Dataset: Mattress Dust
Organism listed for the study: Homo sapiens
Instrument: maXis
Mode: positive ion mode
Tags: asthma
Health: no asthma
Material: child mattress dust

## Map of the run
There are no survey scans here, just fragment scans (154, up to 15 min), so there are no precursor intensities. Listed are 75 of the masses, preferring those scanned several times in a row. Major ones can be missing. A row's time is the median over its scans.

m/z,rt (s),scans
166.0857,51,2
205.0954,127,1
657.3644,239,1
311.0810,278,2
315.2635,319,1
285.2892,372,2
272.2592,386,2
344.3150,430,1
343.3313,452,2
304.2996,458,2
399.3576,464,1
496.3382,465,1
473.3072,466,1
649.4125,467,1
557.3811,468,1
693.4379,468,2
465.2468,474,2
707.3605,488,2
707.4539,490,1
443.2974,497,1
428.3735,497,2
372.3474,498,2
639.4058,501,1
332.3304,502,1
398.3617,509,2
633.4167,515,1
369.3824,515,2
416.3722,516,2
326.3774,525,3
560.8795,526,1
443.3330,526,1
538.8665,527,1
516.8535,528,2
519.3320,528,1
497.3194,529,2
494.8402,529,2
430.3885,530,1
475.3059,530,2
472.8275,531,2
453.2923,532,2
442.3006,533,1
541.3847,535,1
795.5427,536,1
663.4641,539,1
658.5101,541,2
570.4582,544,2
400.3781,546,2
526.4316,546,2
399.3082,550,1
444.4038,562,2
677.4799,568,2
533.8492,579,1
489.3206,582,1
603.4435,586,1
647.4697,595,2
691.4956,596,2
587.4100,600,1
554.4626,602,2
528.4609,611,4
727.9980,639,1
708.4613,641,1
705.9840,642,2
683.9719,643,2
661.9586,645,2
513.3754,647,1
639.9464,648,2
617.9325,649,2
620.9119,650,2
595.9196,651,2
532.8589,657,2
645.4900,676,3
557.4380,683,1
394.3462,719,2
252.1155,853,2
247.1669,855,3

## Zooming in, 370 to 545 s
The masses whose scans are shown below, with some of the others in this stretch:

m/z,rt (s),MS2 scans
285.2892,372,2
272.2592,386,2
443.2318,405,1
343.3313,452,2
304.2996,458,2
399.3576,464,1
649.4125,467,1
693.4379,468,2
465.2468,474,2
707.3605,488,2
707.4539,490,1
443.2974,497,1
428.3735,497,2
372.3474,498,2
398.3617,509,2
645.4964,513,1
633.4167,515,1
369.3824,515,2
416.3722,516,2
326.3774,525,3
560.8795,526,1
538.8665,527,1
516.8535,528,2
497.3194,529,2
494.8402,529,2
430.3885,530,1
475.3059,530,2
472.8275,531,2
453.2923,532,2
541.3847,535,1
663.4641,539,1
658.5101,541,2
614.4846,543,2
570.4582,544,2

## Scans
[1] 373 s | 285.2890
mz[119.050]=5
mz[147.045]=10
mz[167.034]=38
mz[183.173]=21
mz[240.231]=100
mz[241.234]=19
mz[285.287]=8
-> Tentative composition C17H37N2O+. Confidence 0.57.
Assigned peaks: m/z 285.287 C17H37N2O+ (precursor) | m/z 240.231 C15H30NO+ | m/z 183.173 C12H23O+
Possible structures for C17H36N2O [M+H]+ (probability): 44% N-[3-(Dimethylamino)propyl]dodecanamide, CCCCCCCCCCCC(=O)NCCCN(C)C | 56% other

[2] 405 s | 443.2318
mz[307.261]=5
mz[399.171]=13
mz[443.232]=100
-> Tentative composition C28H31N2O3+. Confidence 0.68. Class: Benzopyrans.
Assigned peaks: m/z 443.232 C28H31N2O3+ (precursor) | m/z 399.171 C25H23N2O3+

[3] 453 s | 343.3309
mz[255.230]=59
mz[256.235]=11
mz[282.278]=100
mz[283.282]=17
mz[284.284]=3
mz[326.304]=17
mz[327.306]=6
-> Ion C20H43N2O2+, likely [M+H]+ of C20H42N2O2; structure open. Confidence 0.97.
Assigned peaks: m/z 326.304 C20H40NO2+ | m/z 282.278 C18H36NO+ | m/z 255.230 C16H31O2+

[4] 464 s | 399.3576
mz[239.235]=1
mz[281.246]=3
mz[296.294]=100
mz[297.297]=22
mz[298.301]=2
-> [M+H]+ of C23H46N2O3; probably pendecamaine, CCCCCCCCCCCCCCCC(=O)NCCC[N+](C)(C)CC(=O)[O-] or a near isomer. Confidence 0.80. Class: Carboxylic acids and derivatives.
Assigned peaks: m/z 296.294 C19H38NO+

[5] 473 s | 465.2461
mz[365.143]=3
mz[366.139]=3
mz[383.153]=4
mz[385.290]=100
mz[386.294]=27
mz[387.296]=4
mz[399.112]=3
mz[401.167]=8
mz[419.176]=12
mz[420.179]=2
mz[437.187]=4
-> [M+Na]+ of C20H42O8S; a weak lead is CCCCCCCCCCCCOCCOCCOCCOCCOS(=O)(=O)O or something close to it. Confidence 0.66.
Assigned peaks: m/z 385.290 C20H42NaO5+

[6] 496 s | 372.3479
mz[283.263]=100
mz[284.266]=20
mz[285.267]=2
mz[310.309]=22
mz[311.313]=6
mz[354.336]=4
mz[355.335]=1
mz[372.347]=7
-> Ion C22H46NO3+, likely [M+H]+ of C22H45NO3; structure open. Confidence 0.82.
Assigned peaks: m/z 372.347 C22H46NO3+ (precursor) | m/z 310.309 C20H40NO+ | m/z 283.263 C18H35O2+
Possible structures for C22H46NO3 [M]+ (probability): 11% 2-hexadecanoyloxyethyl-(2-hydroxyethyl)-dimethylazanium, CCCCCCCCCCCCCCCC(=O)OCC[N+](C)(C)CCO | 89% other

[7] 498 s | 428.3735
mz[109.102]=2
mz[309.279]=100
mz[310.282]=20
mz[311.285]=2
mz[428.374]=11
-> [M]+ of C25H50NO4; a weak lead is CCCCCCCCC=CCCCCCCCC(=O)OCC[N+](C)(CCO)CCO or something close to it. Confidence 0.59.
Assigned peaks: m/z 428.374 C25H50NO4+ (precursor) | m/z 309.279 C20H37O2+

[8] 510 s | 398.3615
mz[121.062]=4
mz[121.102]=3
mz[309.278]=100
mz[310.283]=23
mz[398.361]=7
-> [M]+ of C24H48NO3; a weak lead is CCCCCCCCC=CCCCCCCCC(=O)OCC[N+](C)(C)CCO or something close to it. Confidence 0.58. Class: Fatty Acyls.
Assigned peaks: m/z 398.361 C24H48NO3+ (precursor) | m/z 309.278 C20H37O2+

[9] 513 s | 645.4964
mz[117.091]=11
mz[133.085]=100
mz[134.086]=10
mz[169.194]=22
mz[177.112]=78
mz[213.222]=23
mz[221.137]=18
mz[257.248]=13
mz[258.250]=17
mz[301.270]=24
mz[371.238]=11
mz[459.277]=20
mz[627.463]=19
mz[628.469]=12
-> Tentative formulas, best first: C34H69N4O5S+, score 0.21. Precursor loses NH3 to 628.469. Small ions: 169.194 C12H25+.

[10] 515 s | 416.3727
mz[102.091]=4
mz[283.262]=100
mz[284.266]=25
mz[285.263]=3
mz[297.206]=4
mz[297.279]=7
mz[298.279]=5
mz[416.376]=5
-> Tentative composition C24H50NO4+. Confidence 0.71.
Assigned peaks: m/z 416.376 C24H50NO4+ (precursor) | m/z 297.279 C19H37O2+ | m/z 283.262 C18H35O2+ | m/z 102.091 C5H12NO+

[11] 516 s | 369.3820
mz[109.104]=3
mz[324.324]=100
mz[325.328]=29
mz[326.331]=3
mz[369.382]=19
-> [M+H]+ of C23H48N2O; probably Stearamidopropyl dimethylamine, CCCCCCCCCCCCCCCCCC(=O)NCCCN(C)C or a near isomer. Confidence 0.80. Class: Fatty Acyls.
Assigned peaks: m/z 369.382 C23H49N2O+ (precursor) | m/z 324.324 C21H42NO+

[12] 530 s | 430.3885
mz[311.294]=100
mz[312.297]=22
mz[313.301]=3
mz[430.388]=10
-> [M]+ of C25H52NO4; a weak lead is bis(2-hydroxyethyl)-methyl-(2-octadecanoyloxyethyl)azanium, CCCCCCCCCCCCCCCCCC(=O)OCC[N+](C)(CCO)CCO or something close to it. Confidence 0.62.
Assigned peaks: m/z 430.388 C25H52NO4+ (precursor) | m/z 311.294 C20H39O2+

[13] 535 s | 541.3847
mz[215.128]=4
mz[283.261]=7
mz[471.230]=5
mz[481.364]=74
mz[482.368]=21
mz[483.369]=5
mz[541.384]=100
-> Tentative formulas, best first: C29H53N2O7+, score 0.11. Precursor loses C2H4O2 to 481.364.

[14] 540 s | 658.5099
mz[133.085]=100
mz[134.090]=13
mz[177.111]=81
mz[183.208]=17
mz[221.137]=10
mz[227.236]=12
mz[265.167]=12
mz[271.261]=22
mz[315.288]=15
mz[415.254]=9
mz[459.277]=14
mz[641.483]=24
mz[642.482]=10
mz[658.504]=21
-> [M+NH4]+ of C33H68O11; a weak lead is C13-Alcohol-10-ethoxylate, CCCCCCCCCCCCCOCCOCCOCCOCCOCCOCCOCCOCCOCCOCCO or something close to it. Confidence 0.52. Class: Organooxygen compounds.
Assigned peaks: m/z 658.504 C33H72NO11+ (precursor) | m/z 642.482 C32H68NO11+ | m/z 641.483 C33H69O11+ | m/z 459.277 C20H43O11+ | m/z 415.254 C18H39O10+ | m/z 315.288 C19H39O3+ | m/z 271.261 C17H35O2+ | m/z 227.236 C15H31O+ | m/z 221.137 C10H21O5+ | m/z 133.085 C6H13O3+
Possible structures for C33H68O11 [M+NH4]+ (probability): 41% C13-Alcohol-10-ethoxylate, CCCCCCCCCCCCCOCCOCCOCCOCCOCCOCCOCCOCCOCCOCCO | 4% CC(C)CCCCCCCCCCOCCOCCOCCOCCOCCOCCOCCOCCOCCOCCO | 55% other

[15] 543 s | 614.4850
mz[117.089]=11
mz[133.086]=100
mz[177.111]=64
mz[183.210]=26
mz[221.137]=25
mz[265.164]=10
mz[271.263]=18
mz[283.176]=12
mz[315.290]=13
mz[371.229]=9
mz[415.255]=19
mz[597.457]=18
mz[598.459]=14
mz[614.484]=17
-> [M+NH4]+ of C31H64O10; a weak lead is CCCCCCCCCCCCCOCCOCCOCCOCCOCCOCCOCCOCCOCCO or something close to it. Confidence 0.50. Class: Organooxygen compounds.
Assigned peaks: m/z 614.484 C31H68NO10+ (precursor) | m/z 598.459 C30H64NO10+ | m/z 597.457 C31H65O10+ | m/z 415.255 C18H39O10+ | m/z 371.229 C16H35O9+ | m/z 315.290 C19H39O3+ | m/z 283.176 C12H27O7+ | m/z 271.263 C17H35O2+ | m/z 265.164 C12H25O6+ | m/z 221.137 C10H21O5+ | m/z 183.210 C13H27+ | m/z 133.086 C6H13O3+ | m/z 117.089 C6H13O2+
Possible structures for C31H64O10 [M+NH4]+ (probability): 37% CCCCCCCCCCCCCOCCOCCOCCOCCOCCOCCOCCOCCOCCO | 6% CC(C)CCCCCCCCCCOCCOCCOCCOCCOCCOCCOCCOCCOCCO | 4% CCCCCCCCCCC(C)COCCOCCOCCOCCOCCOCCOCCOCCOCCO | 53% other

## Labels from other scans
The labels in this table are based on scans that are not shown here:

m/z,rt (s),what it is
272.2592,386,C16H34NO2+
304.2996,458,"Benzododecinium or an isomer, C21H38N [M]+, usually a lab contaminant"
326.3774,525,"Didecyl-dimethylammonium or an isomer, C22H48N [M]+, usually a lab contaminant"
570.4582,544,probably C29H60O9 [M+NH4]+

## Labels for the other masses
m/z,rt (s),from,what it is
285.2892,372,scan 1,tentatively C17H37N2O+
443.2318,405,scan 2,tentatively C28H31N2O3+
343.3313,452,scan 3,probably C20H42N2O2 [M+H]+
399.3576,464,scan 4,"likely pendecamaine or an isomer, C23H46N2O3 [M+H]+, usually a lab contaminant"
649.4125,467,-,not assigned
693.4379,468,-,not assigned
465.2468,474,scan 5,"tentatively CCCCCCCCCCCCOCCOCCOCCOCCOS(=O)(=O)O or an isomer, C20H42O8S [M+Na]+, usually a lab contaminant"
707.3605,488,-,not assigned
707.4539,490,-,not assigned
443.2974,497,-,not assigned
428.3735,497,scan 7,"tentatively CCCCCCCCC=CCCCCCCCC(=O)OCC[N+](C)(CCO)CCO or an isomer, C25H50NO4 [M]+, usually a lab contaminant"
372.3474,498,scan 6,probably C22H45NO3 [M+H]+
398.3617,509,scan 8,"tentatively CCCCCCCCC=CCCCCCCCC(=O)OCC[N+](C)(C)CCO or an isomer, C24H48NO3 [M]+, usually a lab contaminant"
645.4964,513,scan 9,not assigned
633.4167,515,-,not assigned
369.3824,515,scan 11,"likely Stearamidopropyl dimethylamine or an isomer, C23H48N2O [M+H]+, usually a lab contaminant"
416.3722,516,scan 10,tentatively C24H50NO4+
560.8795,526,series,"likely an ethoxylated polymer, one of a series with steps of C2H4O"
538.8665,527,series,"likely an ethoxylated polymer, one of a series with steps of C2H4O"
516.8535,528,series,"likely an ethoxylated polymer, one of a series with steps of C2H4O"
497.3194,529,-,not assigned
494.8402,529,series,"likely an ethoxylated polymer, one of a series with steps of C2H4O"
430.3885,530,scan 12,"tentatively bis(2-hydroxyethyl)-methyl-(2-octadecanoyloxyethyl)azanium or an isomer, C25H52NO4 [M]+, usually a lab contaminant"
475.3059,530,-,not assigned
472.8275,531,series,"likely an ethoxylated polymer, one of a series with steps of C2H4O"
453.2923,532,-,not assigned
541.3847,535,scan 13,not assigned
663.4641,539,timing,"probably [M+Na]+ of the molecule that gives 658.5101 (tentatively C13-Alcohol-10-ethoxylate or an isomer), usually a lab contaminant"
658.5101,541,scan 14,"tentatively C13-Alcohol-10-ethoxylate or an isomer, C33H68O11 [M+NH4]+, usually a lab contaminant"
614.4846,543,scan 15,"tentatively CCCCCCCCCCCCCOCCOCCOCCOCCOCCOCCOCCOCCOCCO or an isomer, C31H64O10 [M+NH4]+, usually a lab contaminant"

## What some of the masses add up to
- At 541 s, 2 masses probably come from one molecule, tentatively C13-Alcohol-10-ethoxylate or an isomer (C33H68O11), usually a lab contaminant: 658.5101 [M+NH4]+ and 663.4641 [M+Na]+.